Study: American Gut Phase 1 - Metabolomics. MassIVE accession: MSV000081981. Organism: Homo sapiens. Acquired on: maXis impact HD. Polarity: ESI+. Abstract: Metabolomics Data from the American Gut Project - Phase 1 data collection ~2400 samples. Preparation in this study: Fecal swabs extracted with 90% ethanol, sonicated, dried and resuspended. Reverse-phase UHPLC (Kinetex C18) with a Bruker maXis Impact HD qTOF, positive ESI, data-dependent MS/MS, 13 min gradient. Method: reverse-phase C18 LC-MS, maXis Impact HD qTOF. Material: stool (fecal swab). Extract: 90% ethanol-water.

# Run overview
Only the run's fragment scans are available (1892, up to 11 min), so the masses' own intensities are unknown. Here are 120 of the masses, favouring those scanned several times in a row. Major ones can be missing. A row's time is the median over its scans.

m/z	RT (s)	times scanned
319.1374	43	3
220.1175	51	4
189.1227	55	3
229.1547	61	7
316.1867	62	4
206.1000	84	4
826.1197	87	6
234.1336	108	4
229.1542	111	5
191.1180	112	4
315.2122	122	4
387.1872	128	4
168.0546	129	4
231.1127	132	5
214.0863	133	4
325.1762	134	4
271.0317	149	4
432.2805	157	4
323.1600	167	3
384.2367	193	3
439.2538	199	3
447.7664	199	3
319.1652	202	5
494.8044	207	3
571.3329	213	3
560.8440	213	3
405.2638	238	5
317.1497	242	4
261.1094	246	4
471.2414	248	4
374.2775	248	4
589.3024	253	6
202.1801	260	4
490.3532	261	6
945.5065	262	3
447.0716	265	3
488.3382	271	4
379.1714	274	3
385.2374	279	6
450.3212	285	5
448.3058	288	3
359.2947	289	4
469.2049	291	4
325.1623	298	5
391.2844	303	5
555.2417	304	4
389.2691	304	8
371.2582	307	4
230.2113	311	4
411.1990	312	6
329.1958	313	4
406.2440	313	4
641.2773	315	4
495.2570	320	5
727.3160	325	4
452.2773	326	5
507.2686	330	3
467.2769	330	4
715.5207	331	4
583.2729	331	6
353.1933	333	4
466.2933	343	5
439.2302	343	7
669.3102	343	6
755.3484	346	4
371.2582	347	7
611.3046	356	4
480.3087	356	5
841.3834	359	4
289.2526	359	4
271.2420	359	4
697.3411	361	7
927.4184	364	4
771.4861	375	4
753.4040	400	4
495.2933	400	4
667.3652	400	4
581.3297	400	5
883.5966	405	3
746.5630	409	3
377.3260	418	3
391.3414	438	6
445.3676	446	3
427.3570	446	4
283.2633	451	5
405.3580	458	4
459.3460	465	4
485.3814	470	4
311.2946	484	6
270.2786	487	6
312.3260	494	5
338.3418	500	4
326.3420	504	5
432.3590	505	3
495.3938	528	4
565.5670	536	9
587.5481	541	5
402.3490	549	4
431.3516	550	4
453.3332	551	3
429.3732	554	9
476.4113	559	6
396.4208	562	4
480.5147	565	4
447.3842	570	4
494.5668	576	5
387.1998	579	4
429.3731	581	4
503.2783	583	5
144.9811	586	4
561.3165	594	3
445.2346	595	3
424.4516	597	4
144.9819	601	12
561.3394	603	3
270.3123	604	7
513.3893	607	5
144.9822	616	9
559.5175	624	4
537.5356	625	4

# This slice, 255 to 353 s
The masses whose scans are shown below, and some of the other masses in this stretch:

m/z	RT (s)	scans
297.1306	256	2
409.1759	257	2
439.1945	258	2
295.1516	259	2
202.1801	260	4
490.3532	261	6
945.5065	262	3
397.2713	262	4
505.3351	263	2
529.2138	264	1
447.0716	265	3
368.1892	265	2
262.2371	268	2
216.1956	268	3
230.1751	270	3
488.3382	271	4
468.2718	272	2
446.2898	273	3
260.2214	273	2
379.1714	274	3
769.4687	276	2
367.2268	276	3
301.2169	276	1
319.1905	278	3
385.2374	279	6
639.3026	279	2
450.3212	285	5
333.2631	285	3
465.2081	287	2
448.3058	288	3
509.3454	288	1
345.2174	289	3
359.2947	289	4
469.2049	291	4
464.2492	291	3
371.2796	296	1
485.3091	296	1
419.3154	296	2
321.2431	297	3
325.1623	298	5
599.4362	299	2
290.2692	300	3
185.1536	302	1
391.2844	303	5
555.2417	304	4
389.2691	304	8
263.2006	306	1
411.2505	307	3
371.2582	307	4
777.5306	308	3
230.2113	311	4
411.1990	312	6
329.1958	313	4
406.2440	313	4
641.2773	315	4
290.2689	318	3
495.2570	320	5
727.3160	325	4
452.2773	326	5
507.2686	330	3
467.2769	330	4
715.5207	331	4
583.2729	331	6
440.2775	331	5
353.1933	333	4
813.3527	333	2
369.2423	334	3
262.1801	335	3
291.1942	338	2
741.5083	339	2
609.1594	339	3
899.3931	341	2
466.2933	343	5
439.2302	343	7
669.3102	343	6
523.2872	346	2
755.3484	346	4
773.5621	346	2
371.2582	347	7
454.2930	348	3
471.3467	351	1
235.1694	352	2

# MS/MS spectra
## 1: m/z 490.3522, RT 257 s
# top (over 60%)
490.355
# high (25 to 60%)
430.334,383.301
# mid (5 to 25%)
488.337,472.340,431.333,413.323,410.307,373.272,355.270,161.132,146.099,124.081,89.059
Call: Ion formula C29H48NO5+; adduct and structure open. A better scan would help confirm this.

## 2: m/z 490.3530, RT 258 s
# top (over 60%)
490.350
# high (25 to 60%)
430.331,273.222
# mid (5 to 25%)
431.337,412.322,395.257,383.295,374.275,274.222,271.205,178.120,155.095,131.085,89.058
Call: Best ion formula, uncertain: C29H48NO5+.

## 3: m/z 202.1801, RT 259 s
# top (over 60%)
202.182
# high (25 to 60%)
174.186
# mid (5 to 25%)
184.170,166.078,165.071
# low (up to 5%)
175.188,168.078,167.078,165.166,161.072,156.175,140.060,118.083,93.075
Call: Mass differences fit H2O to 184.170, CO to 174.186. Ion formula C11H24NO2+; adduct and structure open. A better scan would help confirm this. (p = 0.98).
Structure candidates for C11H23NO2 [M+H]+, most likely first: 11-aminoundecanoicacid, NCCCCCCCCCCC(=O)O 16%; other 84%

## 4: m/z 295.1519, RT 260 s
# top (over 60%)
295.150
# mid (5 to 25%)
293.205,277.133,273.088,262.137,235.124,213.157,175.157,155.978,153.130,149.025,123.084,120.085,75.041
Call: Best ion formula, uncertain: C14H24NaO5+. A better scan would help confirm this.

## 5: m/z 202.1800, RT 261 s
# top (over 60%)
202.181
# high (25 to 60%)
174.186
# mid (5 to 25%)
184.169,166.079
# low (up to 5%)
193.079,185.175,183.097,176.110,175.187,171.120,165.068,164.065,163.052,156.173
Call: Mass differences fit H2O to 184.169, CO to 174.186. C11H24NO2+; most likely C11H23NO2 as [M+H]+. No structure assigned. A better scan would help confirm this. (p = 0.84)

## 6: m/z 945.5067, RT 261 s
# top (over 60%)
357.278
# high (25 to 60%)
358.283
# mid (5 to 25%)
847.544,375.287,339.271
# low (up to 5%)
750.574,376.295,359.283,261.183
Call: Best ion formula, uncertain: C48H81O14S2+. A better scan would help confirm this.

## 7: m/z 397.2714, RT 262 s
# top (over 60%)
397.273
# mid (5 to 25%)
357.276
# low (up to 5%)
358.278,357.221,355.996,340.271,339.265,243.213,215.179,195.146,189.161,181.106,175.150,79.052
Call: Fragments: 339.265 C22H36NaO+, 215.179 C16H23+. Best ion formula, uncertain: C24H38NaO3+.

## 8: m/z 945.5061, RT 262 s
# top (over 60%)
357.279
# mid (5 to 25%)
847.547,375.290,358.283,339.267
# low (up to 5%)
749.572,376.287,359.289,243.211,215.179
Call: Fragments: 375.290 C24H39O3+, 357.279 C24H37O2+, 243.211 C18H27+. Ion formula C48H81O14S2+; adduct and structure open. (p = 0.99). Class: Steroids and steroid derivatives.
Structure candidates for C24H40O7S [2M+H]+, most likely first: Ursodeoxycholic acid 3-sulfate, CC(CCC(=O)O)C1CCC2C3C(O)CC4CC(OS(=O)(=O)O)CCC4(C)C3CCC12C 13%; CC(CCC(=O)O)C1CCC2C3CCC4CC(OS(=O)(=O)O)CCC4(C)C3CC(O)C12C 12%; deoxycholic acid 12-sulfate, CC(CCC(=O)O)C1CCC2C3CCC4CC(O)CCC4(C)C3CC(OS(=O)(=O)O)C12C 6%; Chenodeoxycholic acid sulfate, CC(CCC(=O)O)C1CCC2C3C(OS(=O)(=O)O)CC4CC(O)CCC4(C)C3CCC12C 4%; other 65%

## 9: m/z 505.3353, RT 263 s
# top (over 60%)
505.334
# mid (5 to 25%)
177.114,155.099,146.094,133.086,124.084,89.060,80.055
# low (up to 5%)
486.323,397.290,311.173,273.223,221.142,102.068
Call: Best ion formula, uncertain: C29H46NO6+. What was isolated is the M+1 isotope of that ion. (p = 0.63)

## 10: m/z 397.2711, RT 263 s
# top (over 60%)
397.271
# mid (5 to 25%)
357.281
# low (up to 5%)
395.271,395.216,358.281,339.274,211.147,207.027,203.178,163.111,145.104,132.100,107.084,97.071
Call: Best ion formula, uncertain: C24H38NaO3+. A better scan would help confirm this.

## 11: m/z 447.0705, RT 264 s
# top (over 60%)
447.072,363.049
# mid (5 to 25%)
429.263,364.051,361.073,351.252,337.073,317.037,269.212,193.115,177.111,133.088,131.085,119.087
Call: Fragments with one fitting formula: 131.085 C10H11+. Formula: undetermined. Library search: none.

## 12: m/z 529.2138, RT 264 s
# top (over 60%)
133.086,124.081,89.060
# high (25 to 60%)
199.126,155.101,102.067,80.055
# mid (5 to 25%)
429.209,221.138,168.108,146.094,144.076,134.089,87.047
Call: Fragments with one fitting formula: 133.086 C6H13O3+, 89.060 C4H9O2+. Often a marker: 133.086 (polyethylene glycol unit), 89.060 (polyethylene glycol unit); isomers are possible. Formula: undetermined. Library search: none.

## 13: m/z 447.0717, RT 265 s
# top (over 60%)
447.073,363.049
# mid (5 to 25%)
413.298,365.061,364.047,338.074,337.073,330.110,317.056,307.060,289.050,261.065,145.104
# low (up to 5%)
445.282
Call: Formula: undetermined. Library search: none.

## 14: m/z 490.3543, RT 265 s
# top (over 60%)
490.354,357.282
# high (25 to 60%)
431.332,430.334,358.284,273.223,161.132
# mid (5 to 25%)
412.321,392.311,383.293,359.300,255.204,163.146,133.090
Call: Mass differences fit C2H4O2 to 430.334. Best ion formula, uncertain: C29H48NO5+. A better scan would help confirm this.

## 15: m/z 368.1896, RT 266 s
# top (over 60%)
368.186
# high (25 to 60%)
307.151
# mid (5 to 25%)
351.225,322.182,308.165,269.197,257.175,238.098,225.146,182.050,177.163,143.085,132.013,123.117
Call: Formula: undetermined. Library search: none.

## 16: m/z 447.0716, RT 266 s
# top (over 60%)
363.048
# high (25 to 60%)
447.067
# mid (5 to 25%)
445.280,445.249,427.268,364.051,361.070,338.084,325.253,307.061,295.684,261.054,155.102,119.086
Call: Mass differences fit C3H2O3 to 361.070. Formula: undetermined. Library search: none.

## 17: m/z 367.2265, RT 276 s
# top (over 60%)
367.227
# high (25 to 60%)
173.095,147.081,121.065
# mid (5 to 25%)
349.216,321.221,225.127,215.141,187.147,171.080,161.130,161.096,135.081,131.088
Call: Fragments: 173.095 C12H13O+, 147.081 C10H11O+. Ion formula C24H31O3+; adduct and structure open. (p = 0.96)

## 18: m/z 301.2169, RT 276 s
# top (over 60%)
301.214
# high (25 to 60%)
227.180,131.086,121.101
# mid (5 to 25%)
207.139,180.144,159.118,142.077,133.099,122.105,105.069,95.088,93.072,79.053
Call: Fragments with one fitting formula: 131.086 C10H11+, 121.101 C9H13+. Formula candidates: C20H29O2+ 0.20. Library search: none.

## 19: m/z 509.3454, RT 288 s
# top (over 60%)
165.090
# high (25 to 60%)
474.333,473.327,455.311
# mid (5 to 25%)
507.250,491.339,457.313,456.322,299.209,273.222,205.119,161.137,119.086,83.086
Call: Best ion formula, uncertain: C29H49O7+. A better scan would help confirm this. (p = 0.83)

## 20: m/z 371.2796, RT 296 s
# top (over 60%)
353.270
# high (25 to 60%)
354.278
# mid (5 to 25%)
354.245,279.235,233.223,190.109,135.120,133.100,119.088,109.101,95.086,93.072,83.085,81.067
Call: Mass differences fit H2O to 353.270. Assigned ions: 109.101 C8H13+, 95.086 C7H11+, 83.085 C6H11+. Best ion formula, uncertain: C21H39O5+.

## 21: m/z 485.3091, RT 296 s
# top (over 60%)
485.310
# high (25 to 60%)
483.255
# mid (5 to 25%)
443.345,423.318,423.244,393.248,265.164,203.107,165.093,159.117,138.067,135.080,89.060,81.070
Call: Fragments with one fitting formula: 138.067 C6H8N3O+, 89.060 C4H9O2+, 81.070 C6H9+. Often a marker: 89.060 (polyethylene glycol unit); isomers are possible. Formula: undetermined. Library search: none.

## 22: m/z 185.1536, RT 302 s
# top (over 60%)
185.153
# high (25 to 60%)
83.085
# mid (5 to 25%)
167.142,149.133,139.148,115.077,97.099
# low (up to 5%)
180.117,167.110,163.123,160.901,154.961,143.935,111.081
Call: Fragment formulas: 167.142 C11H19O+, 139.148 C10H19+, 83.085 C6H11+. C11H21O2+; most likely C11H20O2 as [M+H]+. No structure assigned. (p = 0.98).
Structure candidates for C11H20O2 [M+H]+, most likely first: CCCCCCC1(C)CCC(=O)O1 33%; 4-ethyl-2-methyl-2-octenoic acid, CCCCC(C=C(C)C(=O)O)CC 7%; 2,4-dimethylnon-2-enoic acid, CCCCCC(C)C=C(C)C(=O)O 5%; other 55%

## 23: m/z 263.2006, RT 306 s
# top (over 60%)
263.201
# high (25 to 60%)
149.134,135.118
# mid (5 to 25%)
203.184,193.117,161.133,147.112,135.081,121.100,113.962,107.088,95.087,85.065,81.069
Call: Assigned product ions: 161.133 C12H17+, 135.118 C10H15+, 135.081 C9H11O+, 85.065 C5H9O+. Ion formula C17H27O2+; adduct and structure open.

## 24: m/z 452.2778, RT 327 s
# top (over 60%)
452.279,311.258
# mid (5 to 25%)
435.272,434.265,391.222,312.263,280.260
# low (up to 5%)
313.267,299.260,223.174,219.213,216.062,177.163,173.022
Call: Assigned product ions: 311.258 C19H35O3+, 173.022 C3H10O6P+. Lipid: LPE 16:1 (C21H42NO7P, [M+H]+).

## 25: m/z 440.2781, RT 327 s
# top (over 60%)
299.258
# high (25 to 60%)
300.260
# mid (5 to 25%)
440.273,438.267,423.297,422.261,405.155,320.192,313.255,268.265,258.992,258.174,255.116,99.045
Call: Fragment formulas: 299.258 C18H35O3+, 268.265 C17H34NO+, 99.045 C5H7O2+. Lipid: LPE 15:0 (C20H42NO7P, [M+H]+). Branching and the place of the chain on the backbone are not determined.

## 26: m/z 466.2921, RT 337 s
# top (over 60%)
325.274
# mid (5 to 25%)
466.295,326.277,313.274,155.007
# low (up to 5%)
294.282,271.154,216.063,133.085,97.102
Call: lysophosphatidylethanolamine; LPE 17:1; C22H44NO7P; [M+H]+. Double-bond position and branching are not determined.

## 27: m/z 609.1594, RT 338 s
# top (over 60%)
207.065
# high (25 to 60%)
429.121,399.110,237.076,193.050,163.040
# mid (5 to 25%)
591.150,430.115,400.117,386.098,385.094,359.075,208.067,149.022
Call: Fragments: 207.065 C11H11O4+, 163.040 C9H7O3+. C31H29O13+; most likely C31H28O13 as [M+H]+. No structure assigned. (p = 0.94)

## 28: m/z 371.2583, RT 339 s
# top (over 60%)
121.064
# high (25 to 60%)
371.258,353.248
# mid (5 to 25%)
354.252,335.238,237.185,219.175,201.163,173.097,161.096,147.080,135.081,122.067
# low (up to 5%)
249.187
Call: Fragment formulas: 353.248 C24H33O2+, 335.238 C24H31O+, 147.080 C10H11O+, 121.064 C8H9O+. Ion formula C24H35O3+; adduct and structure open. (p = 1.00) Class: Steroids and steroid derivatives.

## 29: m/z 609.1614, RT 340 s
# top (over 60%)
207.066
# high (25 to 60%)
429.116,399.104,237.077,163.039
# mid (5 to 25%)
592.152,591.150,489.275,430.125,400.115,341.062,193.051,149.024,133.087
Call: Assigned ions: 591.150 C31H27O12+, 237.077 C12H13O5+, 207.066 C11H11O4+, 163.039 C9H7O3+, 149.024 C8H5O3+. C31H29O13+; most likely C31H28O13 as [M+H]+. No structure assigned. (p = 0.92)

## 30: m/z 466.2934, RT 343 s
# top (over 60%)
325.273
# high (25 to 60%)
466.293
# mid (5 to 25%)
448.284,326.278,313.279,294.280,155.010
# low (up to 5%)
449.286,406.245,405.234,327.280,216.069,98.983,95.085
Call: [M+H]+ of LPE 17:1, C22H44NO7P (rule-based lipid annotation). The chain is known only by its carbons and double bonds.

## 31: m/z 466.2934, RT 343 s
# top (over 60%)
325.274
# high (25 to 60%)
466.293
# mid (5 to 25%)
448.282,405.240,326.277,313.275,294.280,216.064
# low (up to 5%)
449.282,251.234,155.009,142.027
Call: Level 3: LPE 17:1 | C22H44NO7P | [M+H]+. Double-bond position and branching are not determined.

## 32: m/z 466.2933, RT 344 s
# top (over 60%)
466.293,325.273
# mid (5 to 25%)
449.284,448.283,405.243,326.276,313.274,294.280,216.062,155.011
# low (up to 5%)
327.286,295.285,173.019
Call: Fragment formulas: 448.283 C22H43NO6P+, 325.273 C20H37O3+, 294.280 C19H36NO+, 155.011 C3H8O5P+. Level 3: LPE 17:1 | C22H44NO7P | [M+H]+. The chain is known only by its carbons and double bonds.

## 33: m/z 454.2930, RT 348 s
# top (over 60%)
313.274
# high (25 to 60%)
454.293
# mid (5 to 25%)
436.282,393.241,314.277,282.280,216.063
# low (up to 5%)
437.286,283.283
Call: Peaks explained: 436.282 C21H43NO6P+, 313.274 C19H37O3+. LPE 16:0, C21H44NO7P, [M+H]+; lysophosphatidylethanolamine by its class-specific fragments. Branching and the place of the chain on the backbone are not determined.

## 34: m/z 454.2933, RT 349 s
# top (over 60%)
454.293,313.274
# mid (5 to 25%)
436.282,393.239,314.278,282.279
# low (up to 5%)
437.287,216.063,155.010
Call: Assigned ions: 436.282 C21H43NO6P+, 313.274 C19H37O3+. [M+H]+ of LPE 16:0, C21H44NO7P (rule-based lipid annotation).

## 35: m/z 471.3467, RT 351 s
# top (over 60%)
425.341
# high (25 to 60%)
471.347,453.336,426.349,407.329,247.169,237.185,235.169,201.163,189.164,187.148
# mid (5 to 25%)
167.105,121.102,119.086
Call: Fragments: 453.336 C30H45O3+, 425.341 C29H45O2+. Ion formula C30H47O4+; adduct and structure open. (p = 1.00).
Structure candidates for C30H46O4 [M+H]+, most likely first: Gypsogenin, CC1(C)CCC2(C(=O)O)CCC3(C)C(=CCC4C5(C)CCC(O)C(C)(C=O)C5CCC43C)C2C1 9%; C=C(C)C1CCC2(C)C(CC=C3C4C(C)C(C)CCC4(C(=O)O)CCC32C)C1(C)CCC(=O)O 4%; Koetjapic acid, C=C(C)C1CCC2(C)C(CC=C3C4CC(C)(C(=O)O)CCC4(C)CCC32C)C1(C)CCC(=O)O 3%; other 84%

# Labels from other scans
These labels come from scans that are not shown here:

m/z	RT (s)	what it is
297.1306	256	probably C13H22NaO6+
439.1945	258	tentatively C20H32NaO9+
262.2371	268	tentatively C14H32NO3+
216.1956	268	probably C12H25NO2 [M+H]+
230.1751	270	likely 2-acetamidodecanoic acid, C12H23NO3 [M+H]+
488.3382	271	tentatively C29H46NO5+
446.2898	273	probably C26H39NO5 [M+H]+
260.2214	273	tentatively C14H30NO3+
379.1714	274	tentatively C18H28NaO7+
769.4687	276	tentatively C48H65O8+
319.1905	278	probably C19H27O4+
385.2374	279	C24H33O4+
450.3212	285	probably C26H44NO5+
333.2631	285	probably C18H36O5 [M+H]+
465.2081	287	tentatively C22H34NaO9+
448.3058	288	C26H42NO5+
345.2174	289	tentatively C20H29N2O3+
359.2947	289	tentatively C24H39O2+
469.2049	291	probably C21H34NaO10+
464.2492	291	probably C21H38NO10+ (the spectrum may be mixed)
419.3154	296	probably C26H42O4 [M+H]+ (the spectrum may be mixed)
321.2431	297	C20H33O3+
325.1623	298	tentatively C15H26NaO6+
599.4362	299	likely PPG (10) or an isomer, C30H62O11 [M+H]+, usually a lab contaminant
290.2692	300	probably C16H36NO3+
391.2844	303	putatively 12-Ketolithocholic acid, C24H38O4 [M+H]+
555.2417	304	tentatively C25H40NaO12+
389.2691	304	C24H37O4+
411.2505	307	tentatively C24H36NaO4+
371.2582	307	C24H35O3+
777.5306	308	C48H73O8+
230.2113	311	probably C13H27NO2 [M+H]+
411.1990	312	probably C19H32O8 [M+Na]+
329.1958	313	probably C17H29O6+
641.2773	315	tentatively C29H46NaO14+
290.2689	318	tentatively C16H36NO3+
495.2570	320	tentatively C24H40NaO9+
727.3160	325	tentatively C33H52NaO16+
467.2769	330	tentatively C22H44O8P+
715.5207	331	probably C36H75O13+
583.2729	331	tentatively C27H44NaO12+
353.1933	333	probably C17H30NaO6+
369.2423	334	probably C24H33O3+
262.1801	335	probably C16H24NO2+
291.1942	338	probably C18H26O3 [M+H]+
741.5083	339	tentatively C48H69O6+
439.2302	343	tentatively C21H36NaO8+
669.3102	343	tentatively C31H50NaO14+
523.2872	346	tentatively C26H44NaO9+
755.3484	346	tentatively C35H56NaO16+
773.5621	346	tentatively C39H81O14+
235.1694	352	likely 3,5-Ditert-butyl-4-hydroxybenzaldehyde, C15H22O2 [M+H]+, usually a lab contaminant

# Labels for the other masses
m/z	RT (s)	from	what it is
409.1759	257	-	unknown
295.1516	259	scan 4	tentatively C14H24NaO5+
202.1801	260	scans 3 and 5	probably C11H23NO2 [M+H]+
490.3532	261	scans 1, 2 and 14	probably C29H48NO5+
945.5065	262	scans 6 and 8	tentatively C48H81O14S2+
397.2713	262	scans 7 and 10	tentatively C24H38NaO3+
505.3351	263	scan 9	perhaps an isotope peak of C29H46NO6+
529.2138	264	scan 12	unknown
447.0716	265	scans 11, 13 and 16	unknown
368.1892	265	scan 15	unknown
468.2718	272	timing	probably [M+Na]+ of the molecule that gives 446.2898 (C26H39NO5)
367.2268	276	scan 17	C24H31O3+
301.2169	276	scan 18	unknown
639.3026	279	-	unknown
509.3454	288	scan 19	tentatively C29H49O7+
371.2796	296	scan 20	tentatively C21H39O5+
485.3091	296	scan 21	unknown
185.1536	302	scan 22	probably C11H20O2 [M+H]+
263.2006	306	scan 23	probably C17H27O2+
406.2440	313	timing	probably [M+NH4]+ of the molecule that gives 411.1990 (C19H32O8)
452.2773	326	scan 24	LPE 16:1, C21H42NO7P [M+H]+
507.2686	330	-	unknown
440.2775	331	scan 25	LPE 15:0, C20H42NO7P [M+H]+
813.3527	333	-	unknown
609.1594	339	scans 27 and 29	probably C31H28O13 [M+H]+
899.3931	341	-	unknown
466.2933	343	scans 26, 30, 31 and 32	LPE 17:1, C22H44NO7P [M+H]+
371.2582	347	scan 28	C24H35O3+
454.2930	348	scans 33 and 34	LPE 16:0, C21H44NO7P [M+H]+
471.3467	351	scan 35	C30H47O4+

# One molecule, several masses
- At 273 s, 2 masses probably come from one molecule, C26H39NO5: 446.2898 [M+H]+ and 468.2718 [M+Na]+.
- At 312 s, 2 masses probably come from one molecule, C19H32O8: 411.1990 [M+Na]+ and 406.2440 [M+NH4]+.